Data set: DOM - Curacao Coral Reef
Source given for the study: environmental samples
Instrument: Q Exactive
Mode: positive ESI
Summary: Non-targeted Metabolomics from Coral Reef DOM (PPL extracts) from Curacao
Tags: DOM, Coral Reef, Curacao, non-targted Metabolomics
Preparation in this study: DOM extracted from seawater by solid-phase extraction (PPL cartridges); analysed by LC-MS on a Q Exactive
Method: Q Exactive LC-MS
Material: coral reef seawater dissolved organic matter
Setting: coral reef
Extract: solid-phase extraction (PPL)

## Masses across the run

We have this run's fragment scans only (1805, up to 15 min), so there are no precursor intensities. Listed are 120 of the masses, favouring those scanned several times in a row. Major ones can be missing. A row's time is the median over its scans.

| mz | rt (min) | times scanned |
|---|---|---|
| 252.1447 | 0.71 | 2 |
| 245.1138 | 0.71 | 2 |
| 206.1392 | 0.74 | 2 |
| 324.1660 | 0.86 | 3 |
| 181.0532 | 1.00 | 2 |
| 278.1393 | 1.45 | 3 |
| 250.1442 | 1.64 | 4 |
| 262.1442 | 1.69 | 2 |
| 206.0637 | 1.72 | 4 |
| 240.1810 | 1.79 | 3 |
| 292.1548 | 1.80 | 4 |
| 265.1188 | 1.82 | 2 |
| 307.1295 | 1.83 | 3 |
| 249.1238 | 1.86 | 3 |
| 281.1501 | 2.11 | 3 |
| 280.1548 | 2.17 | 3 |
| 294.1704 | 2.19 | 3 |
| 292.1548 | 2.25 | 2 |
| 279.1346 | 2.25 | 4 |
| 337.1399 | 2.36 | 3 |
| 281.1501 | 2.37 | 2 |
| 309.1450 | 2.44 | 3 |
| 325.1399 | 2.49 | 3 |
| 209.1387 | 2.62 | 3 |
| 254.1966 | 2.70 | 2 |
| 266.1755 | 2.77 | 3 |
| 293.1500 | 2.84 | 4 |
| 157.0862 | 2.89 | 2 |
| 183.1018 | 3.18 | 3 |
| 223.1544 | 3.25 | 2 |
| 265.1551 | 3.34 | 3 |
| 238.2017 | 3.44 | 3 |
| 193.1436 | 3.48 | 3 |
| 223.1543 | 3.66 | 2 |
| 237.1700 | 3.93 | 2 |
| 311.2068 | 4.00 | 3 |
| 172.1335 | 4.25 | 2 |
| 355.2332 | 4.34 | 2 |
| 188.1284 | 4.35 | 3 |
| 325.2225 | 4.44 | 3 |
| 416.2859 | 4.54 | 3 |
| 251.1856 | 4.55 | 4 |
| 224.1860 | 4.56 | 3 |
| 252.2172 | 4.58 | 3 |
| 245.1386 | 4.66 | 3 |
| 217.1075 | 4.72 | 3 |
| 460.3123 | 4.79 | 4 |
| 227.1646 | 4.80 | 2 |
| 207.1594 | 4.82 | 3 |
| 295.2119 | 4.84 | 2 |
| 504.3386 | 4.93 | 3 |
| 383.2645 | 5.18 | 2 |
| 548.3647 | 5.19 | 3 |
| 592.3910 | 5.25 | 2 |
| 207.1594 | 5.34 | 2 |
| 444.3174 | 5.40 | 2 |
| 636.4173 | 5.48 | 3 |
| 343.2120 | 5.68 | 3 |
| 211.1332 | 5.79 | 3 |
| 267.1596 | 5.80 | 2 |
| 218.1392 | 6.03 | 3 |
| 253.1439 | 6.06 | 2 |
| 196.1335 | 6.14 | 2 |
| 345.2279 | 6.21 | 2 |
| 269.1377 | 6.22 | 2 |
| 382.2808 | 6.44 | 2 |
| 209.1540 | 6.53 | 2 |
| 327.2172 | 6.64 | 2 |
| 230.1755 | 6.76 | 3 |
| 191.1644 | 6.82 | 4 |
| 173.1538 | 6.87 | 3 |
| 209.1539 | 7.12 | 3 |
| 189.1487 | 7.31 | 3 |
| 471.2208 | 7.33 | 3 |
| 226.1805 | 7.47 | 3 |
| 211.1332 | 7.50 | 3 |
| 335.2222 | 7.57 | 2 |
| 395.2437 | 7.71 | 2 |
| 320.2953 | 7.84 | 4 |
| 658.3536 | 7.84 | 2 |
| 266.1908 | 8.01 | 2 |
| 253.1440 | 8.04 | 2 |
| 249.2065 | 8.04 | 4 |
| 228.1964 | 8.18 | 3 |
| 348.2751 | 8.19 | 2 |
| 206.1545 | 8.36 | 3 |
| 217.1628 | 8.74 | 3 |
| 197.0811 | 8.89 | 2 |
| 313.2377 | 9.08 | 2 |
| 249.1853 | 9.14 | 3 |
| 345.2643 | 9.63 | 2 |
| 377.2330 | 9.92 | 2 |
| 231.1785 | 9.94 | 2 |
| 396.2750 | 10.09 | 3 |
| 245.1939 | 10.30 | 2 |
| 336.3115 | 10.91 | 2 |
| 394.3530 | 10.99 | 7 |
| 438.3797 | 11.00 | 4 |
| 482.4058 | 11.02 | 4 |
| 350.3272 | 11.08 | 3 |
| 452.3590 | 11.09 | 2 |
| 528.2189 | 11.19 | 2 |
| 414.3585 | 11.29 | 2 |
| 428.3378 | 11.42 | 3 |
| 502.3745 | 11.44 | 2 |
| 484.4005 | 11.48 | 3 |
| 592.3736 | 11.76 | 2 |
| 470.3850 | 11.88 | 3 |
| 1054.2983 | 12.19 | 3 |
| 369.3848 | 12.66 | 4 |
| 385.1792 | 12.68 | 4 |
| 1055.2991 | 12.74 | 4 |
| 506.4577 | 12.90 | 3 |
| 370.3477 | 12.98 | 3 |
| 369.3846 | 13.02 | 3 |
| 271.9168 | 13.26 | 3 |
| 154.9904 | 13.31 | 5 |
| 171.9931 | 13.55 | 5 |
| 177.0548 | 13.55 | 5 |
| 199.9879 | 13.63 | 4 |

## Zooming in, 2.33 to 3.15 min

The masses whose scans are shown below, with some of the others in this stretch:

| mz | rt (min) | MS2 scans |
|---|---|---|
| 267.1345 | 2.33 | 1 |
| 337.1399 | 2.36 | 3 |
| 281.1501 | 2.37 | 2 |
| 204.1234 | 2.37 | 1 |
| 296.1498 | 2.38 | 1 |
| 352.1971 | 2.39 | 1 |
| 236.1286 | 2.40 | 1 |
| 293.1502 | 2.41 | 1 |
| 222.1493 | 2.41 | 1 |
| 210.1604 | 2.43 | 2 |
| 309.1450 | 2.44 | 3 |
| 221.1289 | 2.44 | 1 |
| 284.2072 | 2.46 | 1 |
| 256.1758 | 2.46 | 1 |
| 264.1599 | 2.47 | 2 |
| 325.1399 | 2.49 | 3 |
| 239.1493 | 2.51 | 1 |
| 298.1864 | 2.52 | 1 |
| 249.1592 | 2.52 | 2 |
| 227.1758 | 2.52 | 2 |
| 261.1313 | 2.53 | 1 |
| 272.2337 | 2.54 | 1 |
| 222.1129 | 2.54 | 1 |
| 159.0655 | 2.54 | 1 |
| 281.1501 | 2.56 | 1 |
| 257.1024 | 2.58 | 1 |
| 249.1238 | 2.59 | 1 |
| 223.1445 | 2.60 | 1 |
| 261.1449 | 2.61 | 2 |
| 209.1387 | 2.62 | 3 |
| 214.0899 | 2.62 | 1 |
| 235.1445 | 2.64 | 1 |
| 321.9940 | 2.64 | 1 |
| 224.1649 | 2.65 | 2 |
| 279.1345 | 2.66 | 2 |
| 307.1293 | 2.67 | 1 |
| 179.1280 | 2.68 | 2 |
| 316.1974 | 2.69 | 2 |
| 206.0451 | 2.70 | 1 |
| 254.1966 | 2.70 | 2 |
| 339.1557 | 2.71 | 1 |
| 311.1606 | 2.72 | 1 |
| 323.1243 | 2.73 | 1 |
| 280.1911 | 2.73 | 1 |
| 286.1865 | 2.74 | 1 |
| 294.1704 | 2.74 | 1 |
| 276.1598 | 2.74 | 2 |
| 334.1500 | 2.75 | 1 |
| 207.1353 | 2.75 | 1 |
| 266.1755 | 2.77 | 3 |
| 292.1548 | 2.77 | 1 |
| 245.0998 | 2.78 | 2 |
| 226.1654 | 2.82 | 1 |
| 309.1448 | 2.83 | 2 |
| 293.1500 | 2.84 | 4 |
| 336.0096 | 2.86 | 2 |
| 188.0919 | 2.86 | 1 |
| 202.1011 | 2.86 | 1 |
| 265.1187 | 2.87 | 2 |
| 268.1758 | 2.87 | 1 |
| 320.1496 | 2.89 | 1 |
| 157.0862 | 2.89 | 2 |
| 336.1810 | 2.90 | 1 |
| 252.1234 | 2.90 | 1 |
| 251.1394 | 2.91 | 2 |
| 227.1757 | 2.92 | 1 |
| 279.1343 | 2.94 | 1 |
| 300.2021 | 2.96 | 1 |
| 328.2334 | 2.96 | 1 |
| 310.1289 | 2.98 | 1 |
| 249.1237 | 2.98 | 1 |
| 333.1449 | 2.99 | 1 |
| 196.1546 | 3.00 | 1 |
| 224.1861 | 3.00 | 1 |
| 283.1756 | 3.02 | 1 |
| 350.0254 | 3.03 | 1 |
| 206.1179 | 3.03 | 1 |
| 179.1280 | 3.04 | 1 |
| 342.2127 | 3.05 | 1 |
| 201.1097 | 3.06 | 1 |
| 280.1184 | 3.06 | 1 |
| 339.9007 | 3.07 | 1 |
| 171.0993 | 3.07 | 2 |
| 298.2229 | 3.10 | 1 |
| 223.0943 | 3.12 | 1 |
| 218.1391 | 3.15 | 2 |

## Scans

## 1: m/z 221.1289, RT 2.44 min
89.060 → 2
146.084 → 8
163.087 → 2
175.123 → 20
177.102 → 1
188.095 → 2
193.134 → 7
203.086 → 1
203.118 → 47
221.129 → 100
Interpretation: Likely formula C12H16N2O2 ([M+H]+, ion C12H17N2O2+). Confidence 0.76.
Peak formulas, by exact mass:
  146.084 = C9H10N2+•
  175.123 = C11H15N2+ (loss of CH2O2)
  193.134 = C11H17N2O+ (loss of CO)
  203.118 = C12H15N2O+ (loss of H2O)
  221.129 = C12H17N2O2+ (precursor)

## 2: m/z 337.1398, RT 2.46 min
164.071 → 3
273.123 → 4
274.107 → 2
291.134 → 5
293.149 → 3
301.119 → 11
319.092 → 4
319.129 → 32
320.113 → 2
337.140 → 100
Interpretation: Likely formula C16H20N2O6 ([M+H]+, ion C16H21N2O6+). Confidence 0.77.
Peak formulas, by exact mass:
  164.071 = C9H10NO2+
  273.123 = C15H17N2O3+ (loss of CH2O2 + H2O)
  291.134 = C15H19N2O4+ (loss of CH2O2)
  293.149 = C15H21N2O4+ (loss of CO2)
  301.119 = C16H17N2O4+ (loss of 2 H2O)
  319.129 = C16H19N2O5+ (loss of H2O)
  320.113 = C16H18NO6+ (loss of NH3)
  337.140 = C16H21N2O6+ (precursor)

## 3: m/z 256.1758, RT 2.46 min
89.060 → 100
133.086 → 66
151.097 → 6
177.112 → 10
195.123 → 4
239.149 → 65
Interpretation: C10H22O6, seen as [M+NH4]+; assigned to pentaethylene glycol, OCCOCCOCCOCCOCCO. Confidence 0.91.
Peak formulas, by exact mass:
  89.060 = C4H9O2+ (piece *CCOCCO)
  133.086 = C6H13O3+ (piece *CCOCCOCCO)
  151.097 = C6H15O4+ (piece *OCCOCCOCCO)
  177.112 = C8H17O4+ (piece *CCOCCOCCOCCO)
  195.123 = C8H19O5+ (piece *OCCOCCOCCOCCO)
  239.149 = C10H23O6+ (loss of NH3)
Candidates for C10H22O6 [M+NH4]+, with the chance of each:
  pentaethylene glycol, OCCOCCOCCOCCOCCO 91%
  other 9%

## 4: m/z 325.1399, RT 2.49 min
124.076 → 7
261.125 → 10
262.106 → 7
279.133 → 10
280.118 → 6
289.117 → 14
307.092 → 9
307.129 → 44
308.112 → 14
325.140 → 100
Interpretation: Composition C15H21N2O6+; not identified further. Confidence 0.99.
Peak formulas, by exact mass:
  124.076 = C7H10NO+
  261.125 = C14H17N2O3+ (loss of CH2O2 + H2O)
  279.133 = C14H19N2O4+ (loss of CH2O2)
  280.118 = C14H18NO5+ (loss of CH3NO)
  307.129 = C15H19N2O5+ (loss of H2O)
  308.112 = C15H18NO6+ (loss of NH3)
  325.140 = C15H21N2O6+ (precursor)

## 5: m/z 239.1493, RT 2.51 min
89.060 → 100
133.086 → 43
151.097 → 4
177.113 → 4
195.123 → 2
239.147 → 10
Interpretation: Appears at about the same time as scan 3, and together they fit one molecule, C10H22O6, as [M+NH4]+ there and [M+H]+ here. The ion is then C10H23O6+.
Peak formulas, by exact mass:
  89.060 = C4H9O2+
  133.086 = C6H13O3+
  239.147 = C10H23O6+ (precursor)

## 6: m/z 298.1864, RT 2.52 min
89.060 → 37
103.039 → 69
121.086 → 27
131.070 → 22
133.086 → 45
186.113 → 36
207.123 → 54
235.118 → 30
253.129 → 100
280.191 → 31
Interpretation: Composition C12H28NO7+; not identified further. Confidence 0.96.
Peak formulas, by exact mass:
  89.060 = C4H9O2+
  103.039 = C4H7O3+
  121.086 = C5H13O3+
  131.070 = C6H11O3+
  133.086 = C6H13O3+
  186.113 = C9H16NO3+
  207.123 = C9H19O5+ (loss of C3H9NO2)
  235.118 = C10H19O6+
  253.129 = C10H21O7+ (loss of C2H7N)

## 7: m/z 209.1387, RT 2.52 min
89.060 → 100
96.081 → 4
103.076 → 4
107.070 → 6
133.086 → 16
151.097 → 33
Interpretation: Composition C9H21O5+; not identified further. Confidence 1.00.
Peak formulas, by exact mass:
  89.060 = C4H9O2+
  107.070 = C4H11O3+
  133.086 = C6H13O3+ (loss of C3H8O2)
  151.097 = C6H15O4+ (loss of C3H6O)

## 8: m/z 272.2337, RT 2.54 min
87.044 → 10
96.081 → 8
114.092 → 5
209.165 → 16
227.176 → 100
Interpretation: Mass differences fit C2H7N to 227.176. Candidate ion formulas, none certain: C14H30N3O2+ 0.83. Top candidate: [M+H]+ of C14H29N3O2. If C14H30N3O2+: fragments: 227.176 C12H23N2O2+, 209.165 C12H21N2O+, 114.092 C6H12NO+, 96.081 C6H10N+, 87.044 C4H7O2+. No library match.

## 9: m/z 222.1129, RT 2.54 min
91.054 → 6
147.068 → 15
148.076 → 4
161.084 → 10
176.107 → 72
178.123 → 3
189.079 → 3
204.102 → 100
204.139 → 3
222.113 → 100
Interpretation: Likely formula C12H15NO3 ([M+H]+, ion C12H16NO3+). Confidence 0.92.
Peak formulas, by exact mass:
  91.054 = C7H7+
  147.068 = C9H9NO+•
  176.107 = C11H14NO+ (loss of CH2O2)
  204.102 = C12H14NO2+ (loss of H2O)
  222.113 = C12H16NO3+ (precursor)

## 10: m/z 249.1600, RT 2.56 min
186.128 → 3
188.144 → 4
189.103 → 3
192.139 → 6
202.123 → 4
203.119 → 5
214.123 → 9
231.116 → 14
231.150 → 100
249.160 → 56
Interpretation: Likely formula C14H20N2O2 ([M+H]+, ion C14H21N2O2+). Confidence 0.72.
Peak formulas, by exact mass:
  192.139 = C12H18NO+ (loss of C2H3NO)
  214.123 = C14H16NO+ (loss of H2O + NH3)
  231.150 = C14H19N2O+ (loss of H2O)
  249.160 = C14H21N2O2+ (precursor)

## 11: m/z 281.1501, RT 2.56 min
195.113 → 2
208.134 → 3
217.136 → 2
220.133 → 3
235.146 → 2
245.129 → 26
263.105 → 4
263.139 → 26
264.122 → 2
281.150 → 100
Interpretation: Composition C14H21N2O4+; not identified further. Confidence 1.00.
Peak formulas, by exact mass:
  195.113 = C10H15N2O2+ (loss of C4H6O2)
  208.134 = C12H18NO2+ (loss of C2H3NO2)
  220.133 = C13H18NO2+ (loss of CH3NO2)
  245.129 = C14H17N2O2+ (loss of 2 H2O)
  263.139 = C14H19N2O3+ (loss of H2O)
  264.122 = C14H18NO4+ (loss of NH3)
  281.150 = C14H21N2O4+ (precursor)

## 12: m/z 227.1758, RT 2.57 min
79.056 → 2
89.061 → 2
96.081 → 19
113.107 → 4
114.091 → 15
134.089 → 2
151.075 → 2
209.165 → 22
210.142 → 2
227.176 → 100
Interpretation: Composition C12H23N2O2+; not identified further. Confidence 1.00.
Peak formulas, by exact mass:
  96.081 = C6H10N+
  113.107 = C6H13N2+
  114.091 = C6H12NO+
  209.165 = C12H21N2O+ (loss of H2O)
  227.176 = C12H23N2O2+ (precursor)

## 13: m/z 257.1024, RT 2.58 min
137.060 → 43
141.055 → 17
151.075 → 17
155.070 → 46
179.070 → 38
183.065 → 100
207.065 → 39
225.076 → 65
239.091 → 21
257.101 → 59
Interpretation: Likely formula C12H16O6 ([M+H]+, ion C12H17O6+). Confidence 0.86.
Peak formulas, by exact mass:
  137.060 = C8H9O2+
  141.055 = C7H9O3+
  151.075 = C9H11O2+
  155.070 = C8H11O3+
  179.070 = C10H11O3+ (loss of C2H6O3)
  183.065 = C9H11O4+ (loss of C3H6O2)
  207.065 = C11H11O4+
  225.076 = C11H13O5+ (loss of CH4O)
  239.091 = C12H15O5+ (loss of H2O)
  257.101 = C12H17O6+ (precursor)

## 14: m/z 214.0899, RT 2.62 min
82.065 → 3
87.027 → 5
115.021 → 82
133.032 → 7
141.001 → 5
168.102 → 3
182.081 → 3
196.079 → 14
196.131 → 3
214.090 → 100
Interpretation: Composition C10H16NO2S+; not identified further. Confidence 0.97.
Peak formulas, by exact mass:
  87.027 = C4H7S+
  115.021 = C5H7OS+ (loss of C5H9NO)
  133.032 = C5H9O2S+ (loss of C5H7N)
  141.001 = C6H5O2S+ (loss of C4H11N)
  196.079 = C10H14NOS+ (loss of H2O)
  214.090 = C10H16NO2S+ (precursor)

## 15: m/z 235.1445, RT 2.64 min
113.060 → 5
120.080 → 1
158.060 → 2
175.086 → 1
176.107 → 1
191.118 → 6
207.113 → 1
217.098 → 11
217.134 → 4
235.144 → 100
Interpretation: Best ion formula, uncertain: C13H19N2O2+. A better scan would help confirm this. Confidence 0.89.
Peak formulas, by exact mass:
  113.060 = C6H9O2+
  120.080 = C8H10N+
  158.060 = C10H8NO+
  175.086 = C10H11N2O+ (loss of C3H8O)
  176.107 = C11H14NO+ (loss of C2H5NO)
  191.118 = C11H15N2O+ (loss of C2H4O)
  207.113 = C11H15N2O2+ (loss of C2H4)
  217.134 = C13H17N2O+ (loss of H2O)
  235.144 = C13H19N2O2+ (precursor)

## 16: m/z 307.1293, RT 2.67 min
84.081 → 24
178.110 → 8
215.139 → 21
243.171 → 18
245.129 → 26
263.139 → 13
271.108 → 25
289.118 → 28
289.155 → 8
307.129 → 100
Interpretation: Best ion formula, uncertain: C15H19N2O5+. Possibly formed in the source. Confidence 0.77.
Peak formulas, by exact mass:
  84.081 = C5H10N+
  178.110 = C10H14N2O+•
  245.129 = C14H17N2O2+ (loss of CH2O3)
  263.139 = C14H19N2O3+ (loss of CO2)
  271.108 = C15H15N2O3+ (loss of 2 H2O)
  289.118 = C15H17N2O4+ (loss of H2O)
  307.129 = C15H19N2O5+ (precursor)

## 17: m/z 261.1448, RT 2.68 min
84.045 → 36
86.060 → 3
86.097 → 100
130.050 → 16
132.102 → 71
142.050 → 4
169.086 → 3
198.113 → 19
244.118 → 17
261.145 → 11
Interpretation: Putatively gamma-Glutamylleucine (C11H20N2O5, [M+H]+): CC(C)CC(N=C(O)CCC(N)C(=O)O)C(=O)O No standard was run, so an isomer is possible.
Peak formulas, by exact mass:
  84.045 = C4H6NO+
  86.060 = C4H8NO+
  86.097 = C5H12N+
  130.050 = C5H8NO3+
  132.102 = C6H14NO2+
  142.050 = C6H8NO3+
  169.086 = C9H13O3+ (loss of C2H8N2O2)
  198.113 = C10H16NO3+ (loss of CH5NO2)
  244.118 = C11H18NO5+ (loss of NH3)
  261.145 = C11H21N2O5+ (precursor)

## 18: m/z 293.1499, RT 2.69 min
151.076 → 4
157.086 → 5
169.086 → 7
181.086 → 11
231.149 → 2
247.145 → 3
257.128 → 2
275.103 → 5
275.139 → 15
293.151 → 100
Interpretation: Composition C15H21N2O4+; not identified further. Possibly formed in the source. Confidence 0.99.
Peak formulas, by exact mass:
  151.076 = C9H11O2+
  157.086 = C8H13O3+
  169.086 = C9H13O3+
  181.086 = C10H13O3+
  231.149 = C14H19N2O+ (loss of CH2O3)
  257.128 = C15H17N2O2+ (loss of 2 H2O)
  275.139 = C15H19N2O3+ (loss of H2O)
  293.151 = C15H21N2O4+ (precursor)

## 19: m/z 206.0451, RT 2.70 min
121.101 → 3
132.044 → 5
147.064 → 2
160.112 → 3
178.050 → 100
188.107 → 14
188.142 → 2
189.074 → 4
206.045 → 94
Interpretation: Best ion formula, uncertain: C10H8NO4+. The call may need more than this one scan. Confidence 0.56.
Peak formulas, by exact mass:
  132.044 = C8H6NO+ (loss of C2H2O3)
  178.050 = C9H8NO3+ (loss of CO)
  206.045 = C10H8NO4+ (precursor)
Candidates for C10H7NO4 [M+H]+, with the chance of each:
  xanthurenic acid, O=C(O)c1cc(O)c2cccc(O)c2n1 31%
  other 69%

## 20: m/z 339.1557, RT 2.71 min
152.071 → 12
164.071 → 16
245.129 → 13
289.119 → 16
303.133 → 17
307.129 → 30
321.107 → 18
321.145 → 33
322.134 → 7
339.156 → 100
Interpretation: Composition C16H23N2O6+; not identified further. Confidence 0.94.
Peak formulas, by exact mass:
  152.071 = C8H10NO2+
  164.071 = C9H10NO2+
  245.129 = C14H17N2O2+ (loss of C2H6O4)
  289.119 = C15H17N2O4+
  307.129 = C15H19N2O5+ (loss of CH4O)
  321.145 = C16H21N2O5+ (loss of H2O)
  339.156 = C16H23N2O6+ (precursor)

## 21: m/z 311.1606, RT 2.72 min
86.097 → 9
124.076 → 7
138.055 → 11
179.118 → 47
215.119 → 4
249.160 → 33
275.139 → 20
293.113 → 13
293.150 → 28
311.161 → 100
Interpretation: Best ion formula, uncertain: C15H23N2O5+. Confidence 0.65.
Peak formulas, by exact mass:
  86.097 = C5H12N+
  124.076 = C7H10NO+
  138.055 = C7H8NO2+
  179.118 = C10H15N2O+
  249.160 = C14H21N2O2+ (loss of CH2O3)
  275.139 = C15H19N2O3+ (loss of 2 H2O)
  293.150 = C15H21N2O4+ (loss of H2O)
  311.161 = C15H23N2O5+ (precursor)

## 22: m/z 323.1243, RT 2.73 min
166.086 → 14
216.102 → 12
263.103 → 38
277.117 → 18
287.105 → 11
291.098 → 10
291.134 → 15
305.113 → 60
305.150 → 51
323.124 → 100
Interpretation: Composition C15H19N2O6+; not identified further. Confidence 0.99.
Peak formulas, by exact mass:
  166.086 = C9H12NO2+
  216.102 = C13H14NO2+
  263.103 = C13H15N2O4+ (loss of C2H4O2)
  291.098 = C14H15N2O5+ (loss of CH4O)
  305.113 = C15H17N2O5+ (loss of H2O)
  323.124 = C15H19N2O6+ (precursor)

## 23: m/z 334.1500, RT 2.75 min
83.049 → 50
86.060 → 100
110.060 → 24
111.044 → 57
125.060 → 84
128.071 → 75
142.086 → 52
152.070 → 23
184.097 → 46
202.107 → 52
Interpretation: Composition C14H24NO8+; not identified further. Confidence 0.91.
Peak formulas, by exact mass:
  83.049 = C5H7O+
  111.044 = C6H7O2+
  125.060 = C7H9O2+
  152.070 = C8H10NO2+
  184.097 = C9H14NO3+
  202.107 = C9H16NO4+

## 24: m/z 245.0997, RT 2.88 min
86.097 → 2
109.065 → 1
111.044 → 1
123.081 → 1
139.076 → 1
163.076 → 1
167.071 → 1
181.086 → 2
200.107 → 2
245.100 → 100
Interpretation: Small ions: 109.065 C7H9O+, 86.097 C5H12N+. No confident formula. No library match.

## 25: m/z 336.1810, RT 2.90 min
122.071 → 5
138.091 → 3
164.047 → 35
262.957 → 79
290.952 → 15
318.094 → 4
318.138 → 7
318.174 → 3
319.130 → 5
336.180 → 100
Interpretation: Best ion formula, uncertain: C18H26NO5+. The call may need more than this one scan.

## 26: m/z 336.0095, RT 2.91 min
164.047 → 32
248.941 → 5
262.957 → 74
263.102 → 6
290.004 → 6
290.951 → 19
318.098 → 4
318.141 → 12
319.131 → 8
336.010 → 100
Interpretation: Mass differences fit C2H7N to 290.951. Candidate ion formulas, none certain: C8H12NNaO10P+ 0.21; C15H11ClNO4S+ 0.15. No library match.

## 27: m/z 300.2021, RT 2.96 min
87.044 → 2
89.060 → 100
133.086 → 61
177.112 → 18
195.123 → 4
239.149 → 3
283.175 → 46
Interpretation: C12H26O7, seen as [M+NH4]+; assigned to Hexaethylene glycol, OCCOCCOCCOCCOCCOCCO. Confidence 0.95.
Peak formulas, by exact mass:
  89.060 = C4H9O2+ (piece *CCOCCO)
  133.086 = C6H13O3+ (piece *CCOCCOCCO)
  283.175 = C12H27O7+ (loss of NH3)
Candidates for C12H26O7 [M+NH4]+, with the chance of each:
  Hexaethylene glycol, OCCOCCOCCOCCOCCOCCO 95%
  other 5%

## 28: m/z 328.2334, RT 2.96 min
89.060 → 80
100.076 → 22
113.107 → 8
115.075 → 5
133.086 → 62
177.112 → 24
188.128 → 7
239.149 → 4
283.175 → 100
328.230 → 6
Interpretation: Best ion formula, uncertain: C14H34NO7+. Confidence 0.90.
Peak formulas, by exact mass:
  89.060 = C4H9O2+
  115.075 = C6H11O2+
  133.086 = C6H13O3+
  177.112 = C8H17O4+
  239.149 = C10H23O6+ (loss of C4H11NO)
  283.175 = C12H27O7+ (loss of C2H7N)
  328.230 = C14H34NO7+ (precursor)

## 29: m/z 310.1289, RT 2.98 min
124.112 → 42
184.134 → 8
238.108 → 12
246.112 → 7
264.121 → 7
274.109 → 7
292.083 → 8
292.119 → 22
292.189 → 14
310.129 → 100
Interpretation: Best ion formula, uncertain: C15H20NO6+. Confidence 0.79.
Peak formulas, by exact mass:
  124.112 = C8H14N+
  238.108 = C12H16NO4+ (loss of C3H4O2)
  246.112 = C14H16NO3+ (loss of CH2O2 + H2O)
  292.119 = C15H18NO5+ (loss of H2O)
  310.129 = C15H20NO6+ (precursor)

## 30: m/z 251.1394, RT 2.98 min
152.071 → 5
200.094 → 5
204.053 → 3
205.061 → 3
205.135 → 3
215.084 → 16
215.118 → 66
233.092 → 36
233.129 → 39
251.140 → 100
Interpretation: Likely formula C13H18N2O3 ([M+H]+, ion C13H19N2O3+). Confidence 0.73.
Peak formulas, by exact mass:
  152.071 = C8H10NO2+ (loss of C5H9NO)
  215.118 = C13H15N2O+ (loss of 2 H2O)
  233.129 = C13H17N2O2+ (loss of H2O)
  251.140 = C13H19N2O3+ (precursor)

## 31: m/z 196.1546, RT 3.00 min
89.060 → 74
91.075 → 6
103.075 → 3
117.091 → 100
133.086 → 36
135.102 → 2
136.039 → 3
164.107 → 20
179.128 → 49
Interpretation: [M+NH4]+ of C8H18O4, probably 2-[2-(2-Ethoxyethoxy)ethoxy]ethanol, CCOCCOCCOCCO. Confidence 0.74.
Peak formulas, by exact mass:
  89.060 = C4H9O2+
  91.075 = C4H11O2+
  117.091 = C6H13O2+ (piece *CCOCCOCC)
  133.086 = C6H13O3+
  179.128 = C8H19O4+ (loss of NH3)
Candidates for C8H18O4 [M+NH4]+, with the chance of each:
  2-[2-(2-Ethoxyethoxy)ethoxy]ethanol, CCOCCOCCOCCO 74%
  other 26%

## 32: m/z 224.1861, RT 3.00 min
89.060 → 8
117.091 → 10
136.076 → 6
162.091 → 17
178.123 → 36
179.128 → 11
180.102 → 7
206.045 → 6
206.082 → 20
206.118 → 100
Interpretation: Best ion formula, uncertain: C10H26NO4+. The call may need more than this one scan.

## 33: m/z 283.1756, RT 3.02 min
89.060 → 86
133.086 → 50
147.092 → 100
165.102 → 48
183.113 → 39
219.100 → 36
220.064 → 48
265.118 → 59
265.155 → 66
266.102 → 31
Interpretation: Appears at about the same time as scan 27, and together they fit one molecule, C12H26O7, as [M+NH4]+ there and [M+H]+ here. Going by this scan only: Small ions: 165.102 C9H13N2O+, 147.092 C9H11N2+, 133.086 C6H13O3+, 89.060 C4H9O2+. No confident formula. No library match.

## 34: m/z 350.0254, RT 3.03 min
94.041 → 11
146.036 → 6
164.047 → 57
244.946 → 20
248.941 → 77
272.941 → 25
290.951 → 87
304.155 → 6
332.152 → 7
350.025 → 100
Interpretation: Mass differences fit C3H9N to 290.951. Candidate ion formulas, none certain: C16H13ClNO4S+ 0.35. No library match.

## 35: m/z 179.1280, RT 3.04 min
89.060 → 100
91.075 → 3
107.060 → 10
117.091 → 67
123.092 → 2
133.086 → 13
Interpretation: Comes out with scan 31, and together they fit one molecule, C8H18O4, as [M+NH4]+ there and [M+H]+ here. [M+H]+ of C8H18O4; best candidate, uncertain: 2-[2-(2-Ethoxyethoxy)ethoxy]ethanol, CCOCCOCCOCCO. Confidence 0.60.
Peak formulas, by exact mass:
  89.060 = C4H9O2+ (loss of C4H10O2)
  117.091 = C6H13O2+ (loss of C2H6O2)
  133.086 = C6H13O3+ (loss of C2H6O)
Candidates for C8H18O4 [M+H]+, with the chance of each:
  2-[2-(2-Ethoxyethoxy)ethoxy]ethanol, CCOCCOCCOCCO 60%
  2-(2-(2-ethoxyethoxy)ethoxy)ethanol, COCCOCCOCCOC 10%
  other 30%

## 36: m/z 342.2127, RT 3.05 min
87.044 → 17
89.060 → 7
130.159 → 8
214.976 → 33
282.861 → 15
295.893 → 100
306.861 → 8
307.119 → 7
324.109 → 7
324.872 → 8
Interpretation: Likely formula C14H28O8 ([M+NH4]+, ion C14H32NO8+). Some main peaks are unassigned, so the spectrum may be mixed.

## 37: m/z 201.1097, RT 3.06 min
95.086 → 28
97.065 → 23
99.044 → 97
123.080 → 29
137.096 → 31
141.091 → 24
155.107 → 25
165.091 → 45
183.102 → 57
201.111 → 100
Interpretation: Appears at about the same time as scan 31, and the two masses fit one molecule, C8H18O4, as [M+NH4]+ there and [M+Na]+ here. That would make the ion C8H18NaO4+.
Peak formulas, by exact mass:
  95.086 = C7H11+
  97.065 = C6H9O+
  99.044 = C5H7O2+
  123.080 = C8H11O+
  141.091 = C8H13O2+
  201.111 = C8H18NaO4+ (precursor)

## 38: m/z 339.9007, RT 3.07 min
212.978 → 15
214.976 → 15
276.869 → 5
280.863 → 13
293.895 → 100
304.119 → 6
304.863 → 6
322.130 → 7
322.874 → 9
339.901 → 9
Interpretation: Likely inorganic or metal-containing ion. Confidence 0.80.

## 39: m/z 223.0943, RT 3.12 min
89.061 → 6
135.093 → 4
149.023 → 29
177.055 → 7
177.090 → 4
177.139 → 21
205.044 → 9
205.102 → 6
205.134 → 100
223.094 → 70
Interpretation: Best ion formula, uncertain: C10H16NaO4+. This ion alone may not settle the call.

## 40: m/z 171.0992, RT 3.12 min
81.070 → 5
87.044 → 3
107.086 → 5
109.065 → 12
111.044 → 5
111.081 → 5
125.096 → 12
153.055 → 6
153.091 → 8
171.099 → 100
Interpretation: Composition C7H16NaO3+; not identified further. This ion alone may not settle the call.

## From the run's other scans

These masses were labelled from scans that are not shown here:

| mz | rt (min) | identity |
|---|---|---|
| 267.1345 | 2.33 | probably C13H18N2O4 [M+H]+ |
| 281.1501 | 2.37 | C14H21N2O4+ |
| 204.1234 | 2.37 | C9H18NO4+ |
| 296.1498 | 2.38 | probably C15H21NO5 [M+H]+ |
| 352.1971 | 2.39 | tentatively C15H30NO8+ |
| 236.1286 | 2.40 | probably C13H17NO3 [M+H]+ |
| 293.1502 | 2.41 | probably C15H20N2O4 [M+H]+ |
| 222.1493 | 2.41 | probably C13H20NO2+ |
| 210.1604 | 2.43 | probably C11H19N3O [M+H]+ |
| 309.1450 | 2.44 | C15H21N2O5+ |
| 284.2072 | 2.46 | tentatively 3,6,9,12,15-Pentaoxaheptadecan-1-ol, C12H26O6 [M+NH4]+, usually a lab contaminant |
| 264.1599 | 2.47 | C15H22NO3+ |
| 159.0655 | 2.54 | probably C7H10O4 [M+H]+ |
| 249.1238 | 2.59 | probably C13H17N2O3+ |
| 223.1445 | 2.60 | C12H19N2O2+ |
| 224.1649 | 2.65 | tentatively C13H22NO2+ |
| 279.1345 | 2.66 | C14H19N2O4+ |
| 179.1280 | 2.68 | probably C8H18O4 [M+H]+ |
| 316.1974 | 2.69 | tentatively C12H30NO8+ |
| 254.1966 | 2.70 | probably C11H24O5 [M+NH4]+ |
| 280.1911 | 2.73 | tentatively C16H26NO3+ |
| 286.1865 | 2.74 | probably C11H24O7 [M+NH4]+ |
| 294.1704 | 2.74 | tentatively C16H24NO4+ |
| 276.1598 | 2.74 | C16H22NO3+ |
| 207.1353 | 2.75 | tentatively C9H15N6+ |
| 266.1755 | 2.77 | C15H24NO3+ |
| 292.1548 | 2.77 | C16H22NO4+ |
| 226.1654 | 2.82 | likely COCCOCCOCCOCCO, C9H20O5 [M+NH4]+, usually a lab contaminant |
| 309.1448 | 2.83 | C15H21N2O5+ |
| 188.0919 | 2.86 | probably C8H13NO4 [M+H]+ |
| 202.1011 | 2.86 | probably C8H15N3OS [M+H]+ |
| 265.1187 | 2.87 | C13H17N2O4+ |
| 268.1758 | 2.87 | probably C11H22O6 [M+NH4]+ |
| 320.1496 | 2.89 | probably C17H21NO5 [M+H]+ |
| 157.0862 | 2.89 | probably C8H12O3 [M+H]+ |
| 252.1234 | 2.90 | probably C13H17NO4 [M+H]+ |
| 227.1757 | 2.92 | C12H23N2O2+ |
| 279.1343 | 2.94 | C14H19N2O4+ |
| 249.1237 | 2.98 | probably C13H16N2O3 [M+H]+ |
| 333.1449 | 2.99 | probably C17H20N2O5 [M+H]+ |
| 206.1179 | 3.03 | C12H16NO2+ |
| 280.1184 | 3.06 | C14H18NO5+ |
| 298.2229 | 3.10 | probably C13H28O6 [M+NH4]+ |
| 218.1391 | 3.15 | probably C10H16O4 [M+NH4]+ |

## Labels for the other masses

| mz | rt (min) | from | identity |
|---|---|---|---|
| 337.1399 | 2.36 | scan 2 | probably C16H20N2O6 [M+H]+ |
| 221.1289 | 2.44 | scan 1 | probably C12H16N2O2 [M+H]+ |
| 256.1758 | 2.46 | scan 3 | pentaethylene glycol, C10H22O6 [M+NH4]+, usually a lab contaminant |
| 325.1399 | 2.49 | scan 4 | C15H21N2O6+ |
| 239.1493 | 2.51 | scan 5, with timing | probably [M+H]+ of the molecule that gives 256.1758 (pentaethylene glycol), usually a lab contaminant |
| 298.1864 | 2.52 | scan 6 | C12H28NO7+ |
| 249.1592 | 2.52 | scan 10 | probably C14H20N2O2 [M+H]+ |
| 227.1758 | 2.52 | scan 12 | C12H23N2O2+ |
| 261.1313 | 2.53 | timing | probably [M+Na]+ of the molecule that gives 256.1758 (pentaethylene glycol), usually a lab contaminant |
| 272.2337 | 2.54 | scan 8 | unknown |
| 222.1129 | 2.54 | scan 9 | probably C12H15NO3 [M+H]+ |
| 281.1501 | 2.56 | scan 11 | C14H21N2O4+ |
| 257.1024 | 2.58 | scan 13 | probably C12H16O6 [M+H]+ |
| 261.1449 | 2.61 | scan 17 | putatively gamma-Glutamylleucine or an isomer, C11H20N2O5 [M+H]+ |
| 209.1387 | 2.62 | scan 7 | C9H21O5+ |
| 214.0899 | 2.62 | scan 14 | C10H16NO2S+ |
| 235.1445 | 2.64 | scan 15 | tentatively C13H19N2O2+ |
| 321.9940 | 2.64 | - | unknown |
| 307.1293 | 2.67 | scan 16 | tentatively C15H19N2O5+ |
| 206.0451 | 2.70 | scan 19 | tentatively C10H8NO4+ |
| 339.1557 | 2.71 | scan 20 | C16H23N2O6+ |
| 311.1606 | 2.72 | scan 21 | tentatively C15H23N2O5+ |
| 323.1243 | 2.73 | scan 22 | C15H19N2O6+ |
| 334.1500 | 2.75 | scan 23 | C14H24NO8+ |
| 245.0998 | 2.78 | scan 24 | unknown |
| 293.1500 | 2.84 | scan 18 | C15H21N2O4+ |
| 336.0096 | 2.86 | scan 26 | unknown |
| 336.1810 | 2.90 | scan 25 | tentatively C18H26NO5+ |
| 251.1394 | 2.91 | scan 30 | probably C13H18N2O3 [M+H]+ |
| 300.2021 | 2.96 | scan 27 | Hexaethylene glycol, C12H26O7 [M+NH4]+, usually a lab contaminant |
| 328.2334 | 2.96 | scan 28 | tentatively C14H34NO7+, in a PEG-type series, so probably a contaminant |
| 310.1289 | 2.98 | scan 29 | tentatively C15H20NO6+ |
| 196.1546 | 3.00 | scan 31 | likely 2-[2-(2-Ethoxyethoxy)ethoxy]ethanol, C8H18O4 [M+NH4]+, usually a lab contaminant |
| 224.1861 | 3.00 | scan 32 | tentatively C10H26NO4+ |
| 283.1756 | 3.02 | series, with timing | probably [M+H]+ of the molecule that gives 300.2021 (Hexaethylene glycol), usually a lab contaminant |
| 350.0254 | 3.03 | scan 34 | unknown |
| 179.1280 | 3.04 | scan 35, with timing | probably [M+H]+ of the molecule that gives 196.1546 (likely 2-[2-(2-Ethoxyethoxy)ethoxy]ethanol), usually a lab contaminant |
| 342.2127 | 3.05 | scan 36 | probably C14H28O8 [M+NH4]+ (the spectrum may be mixed) |
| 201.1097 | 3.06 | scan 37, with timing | probably [M+Na]+ of the molecule that gives 196.1546 (likely 2-[2-(2-Ethoxyethoxy)ethoxy]ethanol), usually a lab contaminant |
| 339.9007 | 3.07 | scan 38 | probably an inorganic or metal-containing ion |
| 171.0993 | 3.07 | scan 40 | probably C7H16NaO3+ |
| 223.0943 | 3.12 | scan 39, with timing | probably [M+Na]+ of the molecule that gives 218.1391 (C10H16O4) |

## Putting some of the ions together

- At 2.46 min, 3 masses probably come from one molecule, pentaethylene glycol (C10H22O6), usually a lab contaminant: 256.1758 [M+NH4]+, 239.1493 [M+H]+ and 261.1313 [M+Na]+.
- At 2.96 min, 2 masses probably come from one molecule, Hexaethylene glycol (C12H26O7), usually a lab contaminant: 300.2021 [M+NH4]+ and 283.1756 [M+H]+.
- At 3.00 min, 3 masses probably come from one molecule, likely 2-[2-(2-Ethoxyethoxy)ethoxy]ethanol (C8H18O4), usually a lab contaminant: 196.1546 [M+NH4]+, 179.1280 [M+H]+ and 201.1097 [M+Na]+.
- At 3.15 min, 2 masses probably come from one molecule, C10H16O4: 218.1391 [M+NH4]+ and 223.0943 [M+Na]+.